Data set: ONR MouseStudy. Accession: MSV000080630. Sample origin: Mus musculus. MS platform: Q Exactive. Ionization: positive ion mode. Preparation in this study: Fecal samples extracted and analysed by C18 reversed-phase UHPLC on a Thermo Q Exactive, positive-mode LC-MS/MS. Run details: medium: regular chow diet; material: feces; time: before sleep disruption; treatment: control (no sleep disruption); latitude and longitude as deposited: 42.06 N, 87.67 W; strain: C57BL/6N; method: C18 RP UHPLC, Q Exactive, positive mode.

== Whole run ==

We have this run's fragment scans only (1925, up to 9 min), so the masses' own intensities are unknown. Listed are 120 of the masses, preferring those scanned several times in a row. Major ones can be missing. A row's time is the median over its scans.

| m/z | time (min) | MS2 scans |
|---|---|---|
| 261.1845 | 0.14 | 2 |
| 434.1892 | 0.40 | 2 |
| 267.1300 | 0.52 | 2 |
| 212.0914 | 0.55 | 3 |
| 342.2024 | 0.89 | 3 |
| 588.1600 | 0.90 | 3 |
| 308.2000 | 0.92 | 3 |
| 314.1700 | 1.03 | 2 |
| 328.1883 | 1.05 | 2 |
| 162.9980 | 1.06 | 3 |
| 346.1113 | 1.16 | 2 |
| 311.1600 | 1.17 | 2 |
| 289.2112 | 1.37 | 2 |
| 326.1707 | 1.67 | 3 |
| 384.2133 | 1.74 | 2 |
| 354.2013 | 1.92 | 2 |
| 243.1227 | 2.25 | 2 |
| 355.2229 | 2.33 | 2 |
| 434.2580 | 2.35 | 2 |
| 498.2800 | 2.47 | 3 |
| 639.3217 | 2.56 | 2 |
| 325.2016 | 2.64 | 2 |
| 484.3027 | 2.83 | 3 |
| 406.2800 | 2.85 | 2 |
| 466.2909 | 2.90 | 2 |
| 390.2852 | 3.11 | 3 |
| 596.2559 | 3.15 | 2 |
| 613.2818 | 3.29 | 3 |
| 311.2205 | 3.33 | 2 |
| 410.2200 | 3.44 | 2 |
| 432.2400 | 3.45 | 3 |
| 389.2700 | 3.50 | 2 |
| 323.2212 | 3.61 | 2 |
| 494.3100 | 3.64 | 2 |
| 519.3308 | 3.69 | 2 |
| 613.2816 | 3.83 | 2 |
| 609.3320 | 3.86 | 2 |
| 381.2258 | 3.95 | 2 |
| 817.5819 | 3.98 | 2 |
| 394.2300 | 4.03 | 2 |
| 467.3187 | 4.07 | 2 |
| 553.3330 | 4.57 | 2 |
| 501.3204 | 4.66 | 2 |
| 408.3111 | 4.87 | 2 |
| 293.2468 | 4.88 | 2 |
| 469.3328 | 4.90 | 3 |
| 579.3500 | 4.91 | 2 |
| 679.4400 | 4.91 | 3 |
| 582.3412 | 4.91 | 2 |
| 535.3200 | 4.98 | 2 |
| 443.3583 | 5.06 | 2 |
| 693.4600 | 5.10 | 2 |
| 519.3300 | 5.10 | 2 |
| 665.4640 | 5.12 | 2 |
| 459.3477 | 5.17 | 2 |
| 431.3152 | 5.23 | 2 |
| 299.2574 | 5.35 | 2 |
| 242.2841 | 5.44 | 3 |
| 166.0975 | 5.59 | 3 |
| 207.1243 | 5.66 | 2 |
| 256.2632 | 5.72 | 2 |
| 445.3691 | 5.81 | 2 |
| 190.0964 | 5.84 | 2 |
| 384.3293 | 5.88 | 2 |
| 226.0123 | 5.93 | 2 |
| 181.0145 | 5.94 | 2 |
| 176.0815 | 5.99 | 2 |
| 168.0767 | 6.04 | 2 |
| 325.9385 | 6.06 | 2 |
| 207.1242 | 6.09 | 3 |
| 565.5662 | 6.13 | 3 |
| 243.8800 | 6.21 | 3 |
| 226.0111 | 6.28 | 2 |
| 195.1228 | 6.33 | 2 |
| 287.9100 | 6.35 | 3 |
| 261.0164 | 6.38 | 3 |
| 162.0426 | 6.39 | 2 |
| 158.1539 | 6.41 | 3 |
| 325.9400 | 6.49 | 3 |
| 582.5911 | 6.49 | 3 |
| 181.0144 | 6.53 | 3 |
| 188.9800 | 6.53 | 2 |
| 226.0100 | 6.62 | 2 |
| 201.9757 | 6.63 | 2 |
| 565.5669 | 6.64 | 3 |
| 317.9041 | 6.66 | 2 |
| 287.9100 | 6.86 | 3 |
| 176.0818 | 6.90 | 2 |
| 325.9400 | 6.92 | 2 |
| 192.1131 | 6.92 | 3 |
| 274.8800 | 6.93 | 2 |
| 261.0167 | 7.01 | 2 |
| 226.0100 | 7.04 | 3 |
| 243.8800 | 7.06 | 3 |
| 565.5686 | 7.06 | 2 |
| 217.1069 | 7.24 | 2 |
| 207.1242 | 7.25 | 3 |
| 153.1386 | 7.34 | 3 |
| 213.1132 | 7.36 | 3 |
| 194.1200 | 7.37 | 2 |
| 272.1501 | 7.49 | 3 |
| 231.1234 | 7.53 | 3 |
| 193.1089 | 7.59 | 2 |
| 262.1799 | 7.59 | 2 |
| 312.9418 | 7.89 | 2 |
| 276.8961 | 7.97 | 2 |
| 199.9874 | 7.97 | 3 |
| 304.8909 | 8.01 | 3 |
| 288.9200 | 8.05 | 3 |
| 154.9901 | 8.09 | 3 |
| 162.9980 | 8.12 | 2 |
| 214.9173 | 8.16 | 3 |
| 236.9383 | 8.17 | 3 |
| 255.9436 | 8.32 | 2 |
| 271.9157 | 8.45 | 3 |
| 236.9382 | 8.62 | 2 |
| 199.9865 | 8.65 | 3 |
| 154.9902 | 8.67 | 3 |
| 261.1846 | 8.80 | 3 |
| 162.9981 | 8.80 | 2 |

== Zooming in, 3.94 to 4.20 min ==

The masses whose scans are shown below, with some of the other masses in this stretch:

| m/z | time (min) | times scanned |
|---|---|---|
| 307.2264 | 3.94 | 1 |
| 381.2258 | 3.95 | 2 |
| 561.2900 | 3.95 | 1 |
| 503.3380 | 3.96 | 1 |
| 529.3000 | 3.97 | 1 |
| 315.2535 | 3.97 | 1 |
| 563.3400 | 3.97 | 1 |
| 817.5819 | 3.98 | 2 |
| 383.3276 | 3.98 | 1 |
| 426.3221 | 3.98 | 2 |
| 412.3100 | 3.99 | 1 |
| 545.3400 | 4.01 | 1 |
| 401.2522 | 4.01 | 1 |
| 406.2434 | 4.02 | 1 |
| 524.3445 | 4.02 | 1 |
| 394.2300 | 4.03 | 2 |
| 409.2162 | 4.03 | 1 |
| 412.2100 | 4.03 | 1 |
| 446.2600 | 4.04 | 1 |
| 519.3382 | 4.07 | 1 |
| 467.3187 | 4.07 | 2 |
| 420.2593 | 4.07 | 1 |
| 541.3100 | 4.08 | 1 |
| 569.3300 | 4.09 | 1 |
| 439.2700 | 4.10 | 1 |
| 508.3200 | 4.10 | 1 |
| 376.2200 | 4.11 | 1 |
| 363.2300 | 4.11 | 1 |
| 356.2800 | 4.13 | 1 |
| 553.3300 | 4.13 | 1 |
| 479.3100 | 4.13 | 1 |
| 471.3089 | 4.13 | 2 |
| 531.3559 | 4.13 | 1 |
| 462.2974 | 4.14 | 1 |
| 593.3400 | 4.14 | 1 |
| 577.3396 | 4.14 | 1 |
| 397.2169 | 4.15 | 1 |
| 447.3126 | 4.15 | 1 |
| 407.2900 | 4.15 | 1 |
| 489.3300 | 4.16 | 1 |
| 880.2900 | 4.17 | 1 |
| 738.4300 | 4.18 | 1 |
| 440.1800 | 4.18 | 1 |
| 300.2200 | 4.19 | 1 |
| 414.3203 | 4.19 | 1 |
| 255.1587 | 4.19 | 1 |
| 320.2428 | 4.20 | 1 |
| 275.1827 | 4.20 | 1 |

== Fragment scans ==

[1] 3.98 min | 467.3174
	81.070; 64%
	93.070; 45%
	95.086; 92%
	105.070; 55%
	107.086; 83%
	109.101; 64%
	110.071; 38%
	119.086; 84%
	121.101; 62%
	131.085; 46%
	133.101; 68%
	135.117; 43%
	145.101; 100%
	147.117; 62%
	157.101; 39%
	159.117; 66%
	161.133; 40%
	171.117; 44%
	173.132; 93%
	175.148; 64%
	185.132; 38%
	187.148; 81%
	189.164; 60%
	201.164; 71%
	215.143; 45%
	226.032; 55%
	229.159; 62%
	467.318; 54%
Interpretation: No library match. Tentative formulas, best first: C31H39N4+ 0.09. Low-mass fragments fit 173.132 C13H17+, 171.117 C13H15+, 161.133 C12H17+, 159.117 C12H15+, 157.101 C12H13+, 147.117 C11H15+, 145.101 C11H13+, 135.117 C10H15+, 131.085 C10H11+, 119.086 C9H11+, 109.101 C8H13+, 107.086 C8H11+, 105.070 C8H9+, 95.086 C7H11+, 93.070 C7H9+, 81.070 C6H9+.

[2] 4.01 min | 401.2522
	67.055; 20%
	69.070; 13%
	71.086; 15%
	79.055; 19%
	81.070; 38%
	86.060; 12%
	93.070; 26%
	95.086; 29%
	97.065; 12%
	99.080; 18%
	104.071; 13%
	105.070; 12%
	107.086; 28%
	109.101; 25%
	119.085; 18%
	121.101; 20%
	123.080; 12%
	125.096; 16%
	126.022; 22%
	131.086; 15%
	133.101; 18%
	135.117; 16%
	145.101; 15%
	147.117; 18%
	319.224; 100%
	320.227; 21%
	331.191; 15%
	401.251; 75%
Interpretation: Best ion formula, uncertain: C21H37O7+. This scan alone may not settle the call. Confidence 0.86.
Annotated peaks: 67.055: C5H7+; 69.070: C5H9+; 71.086: C5H11+; 79.055: C6H7+; 81.070: C6H9+; 93.070: C7H9+; 95.086: C7H11+; 97.065: C6H9O+; 99.080: C6H11O+; 105.070: C8H9+; 107.086: C8H11+; 109.101: C8H13+; 119.085: C9H11+; 123.080: C8H11O+; 125.096: C8H13O+; 131.086: C10H11+; 135.117: C10H15+; 145.101: C11H13+; 147.117: C11H15+; 331.191: C20H27O4+; 401.251: C21H37O7+ (precursor)

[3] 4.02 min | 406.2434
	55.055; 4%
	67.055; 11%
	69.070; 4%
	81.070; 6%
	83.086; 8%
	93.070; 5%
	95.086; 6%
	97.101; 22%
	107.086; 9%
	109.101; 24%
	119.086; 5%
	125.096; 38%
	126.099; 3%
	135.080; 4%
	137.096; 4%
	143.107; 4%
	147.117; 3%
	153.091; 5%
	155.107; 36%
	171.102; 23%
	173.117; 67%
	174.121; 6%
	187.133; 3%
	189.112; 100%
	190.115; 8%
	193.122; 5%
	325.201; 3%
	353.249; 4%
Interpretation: Ion C19H36NO8+, likely [M+NH4]+ of C19H32O8; structure open. Confidence 0.97.
Annotated peaks: 55.055: C4H7+; 67.055: C5H7+; 81.070: C6H9+; 83.086: C6H11+; 93.070: C7H9+; 95.086: C7H11+; 97.101: C7H13+; 107.086: C8H11+; 109.101: C8H13+; 119.086: C9H11+; 125.096: C8H13O+; 135.080: C9H11O+; 137.096: C9H13O+; 153.091: C9H13O2+; 155.107: C9H15O2+; 171.102: C9H15O3+; 173.117: C9H17O3+; 189.112: C9H17O4+; 193.122: C12H17O2+
Structure candidates for C19H32O8 [M+NH4]+, most likely first: 9-(8-carboxyoctanoyloxymethoxy)-9-oxononanoic acid, O=C(O)CCCCCCCC(=O)OCOC(=O)CCCCCCCC(=O)O 0.20; O=C(O)CCCCCCCC(=O)OC(CCCCCCCC(=O)O)C(=O)O (in silico) 0.03; none of these 0.77

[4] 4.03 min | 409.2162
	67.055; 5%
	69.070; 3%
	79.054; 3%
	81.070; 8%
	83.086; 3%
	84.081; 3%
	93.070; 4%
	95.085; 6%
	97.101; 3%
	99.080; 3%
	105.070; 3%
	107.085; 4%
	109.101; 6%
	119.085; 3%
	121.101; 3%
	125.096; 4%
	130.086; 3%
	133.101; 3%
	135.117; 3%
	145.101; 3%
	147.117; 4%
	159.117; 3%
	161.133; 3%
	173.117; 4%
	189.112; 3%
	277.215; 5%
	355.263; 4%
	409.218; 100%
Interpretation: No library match. Tentative formulas, best first: C21H33N2O4S+ 0.39; C17H33N2O9+ 0.19. Low-mass fragments fit 161.133 C12H17+, 159.117 C12H15+, 147.117 C11H15+, 145.101 C11H13+, 135.117 C10H15+, 119.085 C9H11+, 109.101 C8H13+, 107.085 C8H11+, 105.070 C8H9+, 97.101 C7H13+, 95.085 C7H11+, 93.070 C7H9+, 84.081 C5H10N+, 83.086 C6H11+, 81.070 C6H9+, 79.054 C6H7+, 69.070 C5H9+, 67.055 C5H7+. Commonly read as 84.081 (lysine or pipecolate immonium), though other structures fit.

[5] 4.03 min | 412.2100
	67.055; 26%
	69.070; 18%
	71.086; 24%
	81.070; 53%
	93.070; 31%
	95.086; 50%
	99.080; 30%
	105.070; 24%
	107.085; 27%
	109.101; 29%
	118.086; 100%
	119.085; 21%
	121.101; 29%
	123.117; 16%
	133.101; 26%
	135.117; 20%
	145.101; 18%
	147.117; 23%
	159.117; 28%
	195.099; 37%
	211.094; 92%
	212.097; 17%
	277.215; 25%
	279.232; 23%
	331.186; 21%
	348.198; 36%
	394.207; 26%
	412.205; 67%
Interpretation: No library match. Formula: undetermined. Low-mass fragments fit 159.117 C12H15+, 147.117 C11H15+, 145.101 C11H13+, 135.117 C10H15+, 123.117 C9H15+, 118.086 C5H12NO2+, 109.101 C8H13+, 107.085 C8H11+, 105.070 C8H9+, 95.086 C7H11+, 93.070 C7H9+, 81.070 C6H9+, 71.086 C5H11+, 69.070 C5H9+, 67.055 C5H7+.

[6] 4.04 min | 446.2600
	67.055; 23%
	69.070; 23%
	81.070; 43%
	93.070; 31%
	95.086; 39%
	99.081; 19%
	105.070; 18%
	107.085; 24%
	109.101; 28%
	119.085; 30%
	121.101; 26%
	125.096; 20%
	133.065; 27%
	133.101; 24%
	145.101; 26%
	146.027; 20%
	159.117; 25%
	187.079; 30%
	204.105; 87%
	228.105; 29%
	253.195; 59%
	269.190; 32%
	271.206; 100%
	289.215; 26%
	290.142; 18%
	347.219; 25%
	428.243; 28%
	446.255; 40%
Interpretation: Best ion formula, uncertain: C22H40NO6S+. Confidence 0.70.
Annotated peaks: 67.055: C5H7+; 69.070: C5H9+; 81.070: C6H9+; 93.070: C7H9+; 95.086: C7H11+; 99.081: C6H11O+; 105.070: C8H9+; 107.085: C8H11+; 109.101: C8H13+; 119.085: C9H11+; 125.096: C8H13O+; 133.065: C9H9O+; 145.101: C11H13+; 146.027: C5H8NO2S+; 159.117: C12H15+; 187.079: C9H15O2S+; 204.105: C9H18NO2S+; 228.105: C11H18NO2S+; 253.195: C19H25+; 269.190: C19H25O+; 271.206: C19H27O+; 289.215: C19H29O2+; 290.142: C13H24NO4S+; 446.255: C22H40NO6S+ (precursor)

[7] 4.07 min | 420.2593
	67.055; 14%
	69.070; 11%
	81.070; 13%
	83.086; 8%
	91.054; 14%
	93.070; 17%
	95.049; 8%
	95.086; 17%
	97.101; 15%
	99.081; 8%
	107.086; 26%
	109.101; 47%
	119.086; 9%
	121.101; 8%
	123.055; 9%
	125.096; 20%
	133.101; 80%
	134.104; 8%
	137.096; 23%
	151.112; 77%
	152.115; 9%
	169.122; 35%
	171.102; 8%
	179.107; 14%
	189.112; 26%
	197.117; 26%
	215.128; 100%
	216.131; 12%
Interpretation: Ion C20H38NO8+, likely [M+NH4]+ of C20H34O8; structure open. Confidence 0.92.
Annotated peaks: 67.055: C5H7+; 69.070: C5H9+; 81.070: C6H9+; 83.086: C6H11+; 91.054: C7H7+; 93.070: C7H9+; 95.049: C6H7O+; 95.086: C7H11+; 97.101: C7H13+; 99.081: C6H11O+; 107.086: C8H11+; 109.101: C8H13+; 119.086: C9H11+; 125.096: C8H13O+; 137.096: C9H13O+; 151.112: C10H15O+; 169.122: C10H17O2+; 171.102: C9H15O3+; 179.107: C11H15O2+; 189.112: C9H17O4+; 197.117: C11H17O3+; 215.128: C11H19O4+

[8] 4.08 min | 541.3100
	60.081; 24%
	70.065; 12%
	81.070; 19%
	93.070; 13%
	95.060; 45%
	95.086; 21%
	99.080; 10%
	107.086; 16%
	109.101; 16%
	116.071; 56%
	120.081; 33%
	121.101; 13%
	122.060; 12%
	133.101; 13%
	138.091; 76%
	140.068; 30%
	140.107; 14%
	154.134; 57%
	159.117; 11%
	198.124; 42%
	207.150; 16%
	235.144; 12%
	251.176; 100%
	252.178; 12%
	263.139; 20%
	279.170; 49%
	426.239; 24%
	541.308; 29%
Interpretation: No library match. Formula: undetermined. Low-mass fragments fit 159.117 C12H15+, 120.081 C8H10N+, 116.071 C5H10NO2+, 109.101 C8H13+, 107.086 C8H11+, 95.086 C7H11+, 95.060 C5H7N2+, 93.070 C7H9+, 81.070 C6H9+, 70.065 C4H8N+, 60.081 C3H10N+. Commonly read as 120.081 (phenylalanine immonium), though other structures fit.

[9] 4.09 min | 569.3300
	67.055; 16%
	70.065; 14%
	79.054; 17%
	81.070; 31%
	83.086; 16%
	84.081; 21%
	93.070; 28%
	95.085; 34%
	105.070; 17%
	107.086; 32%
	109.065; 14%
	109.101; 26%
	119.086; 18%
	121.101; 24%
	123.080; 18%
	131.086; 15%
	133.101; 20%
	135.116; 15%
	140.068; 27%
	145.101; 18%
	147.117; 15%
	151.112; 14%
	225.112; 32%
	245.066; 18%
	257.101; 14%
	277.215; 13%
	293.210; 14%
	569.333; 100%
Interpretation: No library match. Formula: undetermined. Low-mass fragments fit 147.117 C11H15+, 145.101 C11H13+, 135.116 C10H15+, 131.086 C10H11+, 119.086 C9H11+, 109.101 C8H13+, 107.086 C8H11+, 105.070 C8H9+, 95.085 C7H11+, 93.070 C7H9+, 84.081 C5H10N+, 83.086 C6H11+, 81.070 C6H9+, 79.054 C6H7+, 70.065 C4H8N+, 67.055 C5H7+. Commonly read as 84.081 (lysine or pipecolate immonium), 70.065 (proline immonium), though other structures fit.

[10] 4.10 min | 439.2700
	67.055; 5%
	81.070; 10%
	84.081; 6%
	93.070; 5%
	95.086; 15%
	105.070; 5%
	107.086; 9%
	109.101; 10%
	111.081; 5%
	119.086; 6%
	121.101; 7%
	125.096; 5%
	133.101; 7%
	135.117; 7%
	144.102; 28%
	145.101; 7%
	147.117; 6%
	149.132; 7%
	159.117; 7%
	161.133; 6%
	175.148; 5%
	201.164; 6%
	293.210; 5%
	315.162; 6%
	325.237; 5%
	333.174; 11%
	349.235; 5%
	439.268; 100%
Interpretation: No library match. Tentative formulas, best first: C25H35N4O3+ 0.17. Low-mass fragments fit 161.133 C12H17+, 159.117 C12H15+, 149.132 C11H17+, 147.117 C11H15+, 145.101 C11H13+, 135.117 C10H15+, 119.086 C9H11+, 109.101 C8H13+, 107.086 C8H11+, 105.070 C8H9+, 95.086 C7H11+, 93.070 C7H9+, 84.081 C5H10N+, 81.070 C6H9+, 67.055 C5H7+. Commonly read as 84.081 (lysine or pipecolate immonium), though other structures fit.

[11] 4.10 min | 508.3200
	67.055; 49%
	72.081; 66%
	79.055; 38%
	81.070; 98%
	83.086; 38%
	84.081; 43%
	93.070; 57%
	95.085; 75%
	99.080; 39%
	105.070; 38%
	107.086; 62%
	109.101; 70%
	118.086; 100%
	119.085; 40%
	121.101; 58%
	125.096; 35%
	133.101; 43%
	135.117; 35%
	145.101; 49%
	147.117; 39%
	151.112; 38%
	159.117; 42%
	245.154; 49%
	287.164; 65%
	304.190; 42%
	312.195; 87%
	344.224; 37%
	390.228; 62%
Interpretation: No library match. Tentative formulas, best first: C28H47NO5P+ 0.16. Low-mass fragments fit 159.117 C12H15+, 147.117 C11H15+, 145.101 C11H13+, 135.117 C10H15+, 119.085 C9H11+, 118.086 C5H12NO2+, 109.101 C8H13+, 107.086 C8H11+, 105.070 C8H9+, 95.085 C7H11+, 93.070 C7H9+, 84.081 C5H10N+, 83.086 C6H11+, 81.070 C6H9+, 79.055 C6H7+, 72.081 C4H10N+, 67.055 C5H7+. Commonly read as 84.081 (lysine or pipecolate immonium), though other structures fit.

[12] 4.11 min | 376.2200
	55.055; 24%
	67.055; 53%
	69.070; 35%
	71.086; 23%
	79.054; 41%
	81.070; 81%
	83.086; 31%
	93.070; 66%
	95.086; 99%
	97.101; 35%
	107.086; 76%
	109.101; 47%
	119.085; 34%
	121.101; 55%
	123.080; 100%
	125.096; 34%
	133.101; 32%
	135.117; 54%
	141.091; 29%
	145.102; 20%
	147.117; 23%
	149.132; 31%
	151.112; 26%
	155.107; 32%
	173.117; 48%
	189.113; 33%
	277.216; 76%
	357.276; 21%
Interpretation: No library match. Formula: undetermined. Low-mass fragments fit 149.132 C11H17+, 147.117 C11H15+, 145.102 C11H13+, 135.117 C10H15+, 119.085 C9H11+, 109.101 C8H13+, 107.086 C8H11+, 97.101 C7H13+, 95.086 C7H11+, 93.070 C7H9+, 83.086 C6H11+, 81.070 C6H9+, 79.054 C6H7+, 71.086 C5H11+, 69.070 C5H9+, 67.055 C5H7+, 55.055 C4H7+.

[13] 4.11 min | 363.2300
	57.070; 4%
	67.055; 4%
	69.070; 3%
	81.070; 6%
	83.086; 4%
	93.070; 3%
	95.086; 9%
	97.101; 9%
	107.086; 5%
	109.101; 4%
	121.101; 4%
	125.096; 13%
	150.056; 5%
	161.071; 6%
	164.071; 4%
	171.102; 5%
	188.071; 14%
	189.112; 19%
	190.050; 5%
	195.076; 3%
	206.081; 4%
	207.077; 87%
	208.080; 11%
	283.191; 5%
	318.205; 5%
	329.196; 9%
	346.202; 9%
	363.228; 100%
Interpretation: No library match. Tentative formulas, best first: C20H31N2O4+ 0.25. Low-mass fragments fit 107.086 C8H11+, 97.101 C7H13+, 95.086 C7H11+, 83.086 C6H11+, 81.070 C6H9+.

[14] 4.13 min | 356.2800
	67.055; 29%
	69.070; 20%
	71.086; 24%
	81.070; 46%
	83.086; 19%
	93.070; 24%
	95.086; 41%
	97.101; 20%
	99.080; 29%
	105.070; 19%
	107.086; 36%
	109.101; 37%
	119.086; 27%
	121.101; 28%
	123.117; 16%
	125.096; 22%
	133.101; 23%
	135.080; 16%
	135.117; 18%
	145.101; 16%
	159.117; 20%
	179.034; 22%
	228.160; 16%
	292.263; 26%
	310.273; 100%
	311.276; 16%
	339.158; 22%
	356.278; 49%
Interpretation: Ion C20H38NO4+, likely [M+H]+ of C20H37NO4; structure open. This scan alone may not settle the call. Confidence 0.81.
Annotated peaks: 67.055: C5H7+; 69.070: C5H9+; 71.086: C5H11+; 81.070: C6H9+; 83.086: C6H11+; 93.070: C7H9+; 95.086: C7H11+; 97.101: C7H13+; 99.080: C6H11O+; 105.070: C8H9+; 107.086: C8H11+; 109.101: C8H13+; 119.086: C9H11+; 123.117: C9H15+; 125.096: C8H13O+; 135.080: C9H11O+; 135.117: C10H15+; 145.101: C11H13+; 159.117: C12H15+; 228.160: C12H22NO3+; 292.263: C19H34NO+ (CH2O2 + H2O lost); 310.273: C19H36NO2+ (CH2O2 lost); 356.278: C20H38NO4+ (precursor)
Structure candidates for C20H37NO4 [M+H]+, most likely first: 18-(carboxymethylamino)octadec-9-enoic acid, O=C(O)CCCCCCCC=CCCCCCCCCNCC(=O)O 0.05; NC(CCCCCCCCC=CCCCCCCCC(=O)O)C(=O)O (in silico) 0.05; none of these 0.90

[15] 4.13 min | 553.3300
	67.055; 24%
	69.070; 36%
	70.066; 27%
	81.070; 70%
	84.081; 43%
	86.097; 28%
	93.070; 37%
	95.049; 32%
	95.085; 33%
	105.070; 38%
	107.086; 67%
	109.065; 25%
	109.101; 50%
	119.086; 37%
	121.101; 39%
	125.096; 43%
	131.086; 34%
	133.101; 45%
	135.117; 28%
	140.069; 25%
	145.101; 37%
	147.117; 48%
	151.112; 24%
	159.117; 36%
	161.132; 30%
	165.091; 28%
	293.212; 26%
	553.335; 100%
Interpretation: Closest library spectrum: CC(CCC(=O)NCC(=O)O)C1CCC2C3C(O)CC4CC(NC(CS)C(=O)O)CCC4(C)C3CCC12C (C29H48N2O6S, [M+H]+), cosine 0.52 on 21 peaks; too weak to name it. Formula: undetermined. Low-mass fragments fit 161.132 C12H17+, 159.117 C12H15+, 147.117 C11H15+, 145.101 C11H13+, 135.117 C10H15+, 131.086 C10H11+, 119.086 C9H11+, 109.101 C8H13+, 107.086 C8H11+, 105.070 C8H9+, 95.085 C7H11+, 93.070 C7H9+, 86.097 C5H12N+, 84.081 C5H10N+, 81.070 C6H9+, 70.066 C4H8N+, 69.070 C5H9+, 67.055 C5H7+. Commonly read as 86.097 (leucine or isoleucine immonium), 84.081 (lysine or pipecolate immonium), 70.066 (proline immonium), though other structures fit.

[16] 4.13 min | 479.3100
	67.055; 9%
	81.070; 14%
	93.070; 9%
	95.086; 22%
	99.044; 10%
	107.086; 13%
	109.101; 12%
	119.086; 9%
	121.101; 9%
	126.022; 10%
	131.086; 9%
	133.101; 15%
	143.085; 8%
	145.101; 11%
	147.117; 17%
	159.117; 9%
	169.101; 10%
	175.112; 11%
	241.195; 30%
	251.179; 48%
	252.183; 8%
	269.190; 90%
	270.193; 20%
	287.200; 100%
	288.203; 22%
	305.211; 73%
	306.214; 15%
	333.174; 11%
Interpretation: Best ion formula, uncertain: C26H43N2O6+. Another ion of the same compound would help confirm this. Confidence 0.67.
Annotated peaks: 67.055: C5H7+; 81.070: C6H9+; 93.070: C7H9+; 95.086: C7H11+; 99.044: C5H7O2+; 107.086: C8H11+; 109.101: C8H13+; 119.086: C9H11+; 131.086: C10H11+; 143.085: C11H11+; 145.101: C11H13+; 147.117: C11H15+; 159.117: C12H15+; 169.101: C13H13+; 175.112: C12H15O+; 241.195: C18H25+; 251.179: C19H23+; 269.190: C19H25O+; 287.200: C19H27O2+; 305.211: C19H29O3+

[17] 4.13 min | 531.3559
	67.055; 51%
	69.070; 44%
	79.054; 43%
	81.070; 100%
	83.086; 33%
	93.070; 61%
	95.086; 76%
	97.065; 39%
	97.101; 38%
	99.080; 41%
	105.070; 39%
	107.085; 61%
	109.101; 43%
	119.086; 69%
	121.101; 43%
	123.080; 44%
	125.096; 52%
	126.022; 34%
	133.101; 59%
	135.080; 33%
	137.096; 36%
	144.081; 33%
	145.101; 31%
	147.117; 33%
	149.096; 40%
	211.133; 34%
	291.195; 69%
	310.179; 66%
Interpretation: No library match. Formula: undetermined. Low-mass fragments fit 147.117 C11H15+, 145.101 C11H13+, 144.081 C10H10N+, 119.086 C9H11+, 109.101 C8H13+, 107.085 C8H11+, 105.070 C8H9+, 97.101 C7H13+, 95.086 C7H11+, 93.070 C7H9+, 83.086 C6H11+, 81.070 C6H9+, 79.054 C6H7+, 69.070 C5H9+, 67.055 C5H7+.

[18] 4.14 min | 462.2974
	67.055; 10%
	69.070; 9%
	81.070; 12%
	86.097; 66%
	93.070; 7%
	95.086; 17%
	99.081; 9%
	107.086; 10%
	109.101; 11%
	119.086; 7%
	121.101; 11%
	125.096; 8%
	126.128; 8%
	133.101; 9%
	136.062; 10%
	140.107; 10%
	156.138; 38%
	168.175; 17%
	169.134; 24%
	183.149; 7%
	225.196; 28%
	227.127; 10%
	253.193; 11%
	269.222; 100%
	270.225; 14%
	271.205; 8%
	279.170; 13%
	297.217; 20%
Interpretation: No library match. Formula: undetermined. Low-mass fragments fit 168.175 C11H22N+, 126.128 C8H16N+, 119.086 C9H11+, 109.101 C8H13+, 107.086 C8H11+, 95.086 C7H11+, 93.070 C7H9+, 86.097 C5H12N+, 81.070 C6H9+, 69.070 C5H9+, 67.055 C5H7+. Commonly read as 86.097 (leucine or isoleucine immonium), though other structures fit.

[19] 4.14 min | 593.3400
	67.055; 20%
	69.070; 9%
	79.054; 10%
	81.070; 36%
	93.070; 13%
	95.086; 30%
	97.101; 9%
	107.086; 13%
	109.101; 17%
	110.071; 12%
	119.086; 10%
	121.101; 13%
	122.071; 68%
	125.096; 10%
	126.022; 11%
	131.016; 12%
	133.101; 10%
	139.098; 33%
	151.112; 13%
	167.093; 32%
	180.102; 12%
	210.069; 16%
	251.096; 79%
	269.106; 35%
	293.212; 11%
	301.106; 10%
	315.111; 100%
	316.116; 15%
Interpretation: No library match. Formula: undetermined. Low-mass fragments fit 119.086 C9H11+, 109.101 C8H13+, 107.086 C8H11+, 97.101 C7H13+, 95.086 C7H11+, 93.070 C7H9+, 81.070 C6H9+, 79.054 C6H7+, 69.070 C5H9+, 67.055 C5H7+.

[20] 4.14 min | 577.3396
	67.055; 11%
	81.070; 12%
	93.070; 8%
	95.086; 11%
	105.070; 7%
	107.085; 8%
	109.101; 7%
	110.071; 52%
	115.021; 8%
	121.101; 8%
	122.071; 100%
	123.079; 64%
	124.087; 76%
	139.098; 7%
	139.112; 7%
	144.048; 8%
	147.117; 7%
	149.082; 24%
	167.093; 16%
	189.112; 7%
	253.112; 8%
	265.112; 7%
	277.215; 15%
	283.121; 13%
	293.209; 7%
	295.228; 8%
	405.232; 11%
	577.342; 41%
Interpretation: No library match. Formula: undetermined. Low-mass fragments fit 147.117 C11H15+, 109.101 C8H13+, 107.085 C8H11+, 105.070 C8H9+, 95.086 C7H11+, 93.070 C7H9+, 81.070 C6H9+, 67.055 C5H7+.

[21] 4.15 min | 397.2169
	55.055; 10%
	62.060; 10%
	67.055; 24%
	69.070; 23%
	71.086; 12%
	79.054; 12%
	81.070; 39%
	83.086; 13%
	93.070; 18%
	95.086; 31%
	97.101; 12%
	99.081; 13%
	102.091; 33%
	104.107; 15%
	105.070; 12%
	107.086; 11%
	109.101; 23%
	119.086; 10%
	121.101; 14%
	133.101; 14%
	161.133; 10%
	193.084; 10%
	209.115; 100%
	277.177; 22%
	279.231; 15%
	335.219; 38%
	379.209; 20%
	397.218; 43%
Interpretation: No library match. Formula: undetermined. Low-mass fragments fit 161.133 C12H17+, 119.086 C9H11+, 109.101 C8H13+, 107.086 C8H11+, 105.070 C8H9+, 104.107 C5H14NO+, 97.101 C7H13+, 95.086 C7H11+, 93.070 C7H9+, 83.086 C6H11+, 81.070 C6H9+, 79.054 C6H7+, 71.086 C5H11+, 69.070 C5H9+, 67.055 C5H7+, 62.060 C2H8NO+, 55.055 C4H7+.

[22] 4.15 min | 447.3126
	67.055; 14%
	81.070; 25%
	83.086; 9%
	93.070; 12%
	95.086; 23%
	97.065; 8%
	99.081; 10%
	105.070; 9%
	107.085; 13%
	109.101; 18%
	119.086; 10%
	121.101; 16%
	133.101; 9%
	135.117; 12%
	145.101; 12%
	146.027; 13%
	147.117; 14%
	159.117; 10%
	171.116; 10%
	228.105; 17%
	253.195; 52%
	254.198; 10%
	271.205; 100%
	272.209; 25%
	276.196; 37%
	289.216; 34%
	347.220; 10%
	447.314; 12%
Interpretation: Ion C27H43O5+, likely [M+H]+ of C27H42O5; structure open. Confidence 0.84.
Annotated peaks: 67.055: C5H7+; 81.070: C6H9+; 83.086: C6H11+; 93.070: C7H9+; 95.086: C7H11+; 97.065: C6H9O+; 99.081: C6H11O+; 105.070: C8H9+; 107.085: C8H11+; 109.101: C8H13+; 119.086: C9H11+; 135.117: C10H15+; 145.101: C11H13+; 147.117: C11H15+; 159.117: C12H15+; 171.116: C13H15+; 253.195: C19H25+; 271.205: C19H27O+; 289.216: C19H29O2+; 347.220: C21H31O4+; 447.314: C27H43O5+ (precursor)

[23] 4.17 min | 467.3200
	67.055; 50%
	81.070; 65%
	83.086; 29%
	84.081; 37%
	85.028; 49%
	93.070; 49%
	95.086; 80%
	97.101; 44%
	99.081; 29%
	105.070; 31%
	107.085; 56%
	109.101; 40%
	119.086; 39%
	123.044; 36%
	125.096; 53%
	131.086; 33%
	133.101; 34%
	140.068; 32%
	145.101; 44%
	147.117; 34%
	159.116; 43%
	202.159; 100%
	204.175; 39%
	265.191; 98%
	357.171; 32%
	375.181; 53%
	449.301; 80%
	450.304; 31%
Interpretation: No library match. Formula: undetermined. Low-mass fragments fit 147.117 C11H15+, 145.101 C11H13+, 131.086 C10H11+, 119.086 C9H11+, 109.101 C8H13+, 107.085 C8H11+, 105.070 C8H9+, 97.101 C7H13+, 95.086 C7H11+, 93.070 C7H9+, 85.028 C4H5O2+, 84.081 C5H10N+, 83.086 C6H11+, 81.070 C6H9+, 67.055 C5H7+. Commonly read as 84.081 (lysine or pipecolate immonium), though other structures fit.

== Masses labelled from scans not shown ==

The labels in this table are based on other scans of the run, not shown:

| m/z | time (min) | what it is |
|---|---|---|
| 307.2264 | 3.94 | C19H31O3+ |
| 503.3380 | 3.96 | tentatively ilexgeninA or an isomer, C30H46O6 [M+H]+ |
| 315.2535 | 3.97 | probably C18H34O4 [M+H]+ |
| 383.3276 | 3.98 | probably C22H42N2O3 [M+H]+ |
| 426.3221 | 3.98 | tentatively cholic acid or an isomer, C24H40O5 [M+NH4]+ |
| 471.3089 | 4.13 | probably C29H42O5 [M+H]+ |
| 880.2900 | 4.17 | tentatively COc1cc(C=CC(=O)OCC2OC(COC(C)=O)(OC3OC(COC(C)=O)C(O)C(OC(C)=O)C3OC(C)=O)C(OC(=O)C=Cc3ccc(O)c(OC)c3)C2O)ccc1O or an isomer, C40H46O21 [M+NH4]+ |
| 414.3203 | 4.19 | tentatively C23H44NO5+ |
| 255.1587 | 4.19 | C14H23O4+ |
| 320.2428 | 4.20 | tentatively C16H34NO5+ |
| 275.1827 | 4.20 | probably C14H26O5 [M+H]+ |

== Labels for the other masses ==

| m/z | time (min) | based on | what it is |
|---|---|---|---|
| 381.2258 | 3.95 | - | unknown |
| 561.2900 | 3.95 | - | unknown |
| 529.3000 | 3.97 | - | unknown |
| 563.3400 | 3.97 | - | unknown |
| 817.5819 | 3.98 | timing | probably [2M+H]+ of the molecule that gives 426.3221 (tentatively cholic acid or an isomer) |
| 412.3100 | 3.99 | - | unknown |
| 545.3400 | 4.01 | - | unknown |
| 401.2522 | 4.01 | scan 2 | tentatively C21H37O7+ |
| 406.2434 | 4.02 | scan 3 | probably C19H32O8 [M+NH4]+ |
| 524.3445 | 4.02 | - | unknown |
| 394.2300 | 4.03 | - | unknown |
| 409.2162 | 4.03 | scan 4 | unknown |
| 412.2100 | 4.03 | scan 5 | unknown |
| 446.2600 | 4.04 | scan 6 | tentatively C22H40NO6S+ |
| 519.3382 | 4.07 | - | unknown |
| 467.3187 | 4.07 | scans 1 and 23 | unknown |
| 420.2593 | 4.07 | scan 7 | probably C20H34O8 [M+NH4]+ |
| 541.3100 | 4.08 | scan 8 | unknown |
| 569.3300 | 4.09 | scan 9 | unknown |
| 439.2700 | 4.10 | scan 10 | unknown |
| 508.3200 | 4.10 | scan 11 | unknown |
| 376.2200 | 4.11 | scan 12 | unknown |
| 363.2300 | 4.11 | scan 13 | unknown |
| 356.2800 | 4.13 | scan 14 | probably C20H37NO4 [M+H]+ |
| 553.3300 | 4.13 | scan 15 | unknown |
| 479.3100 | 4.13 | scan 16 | tentatively C26H43N2O6+ |
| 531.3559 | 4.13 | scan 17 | unknown |
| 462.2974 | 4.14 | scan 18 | unknown |
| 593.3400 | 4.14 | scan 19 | unknown |
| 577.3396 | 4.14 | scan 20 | unknown |
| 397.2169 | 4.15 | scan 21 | unknown |
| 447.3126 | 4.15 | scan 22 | probably C27H42O5 [M+H]+ |
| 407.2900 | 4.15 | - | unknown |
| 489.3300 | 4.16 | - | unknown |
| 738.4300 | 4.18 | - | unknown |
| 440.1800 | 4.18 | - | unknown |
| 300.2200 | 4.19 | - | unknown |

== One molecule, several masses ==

- At 3.98 min, 2 masses probably come from one molecule, tentatively cholic acid or an isomer (C24H40O5): 426.3221 [M+NH4]+ and 817.5819 [2M+H]+.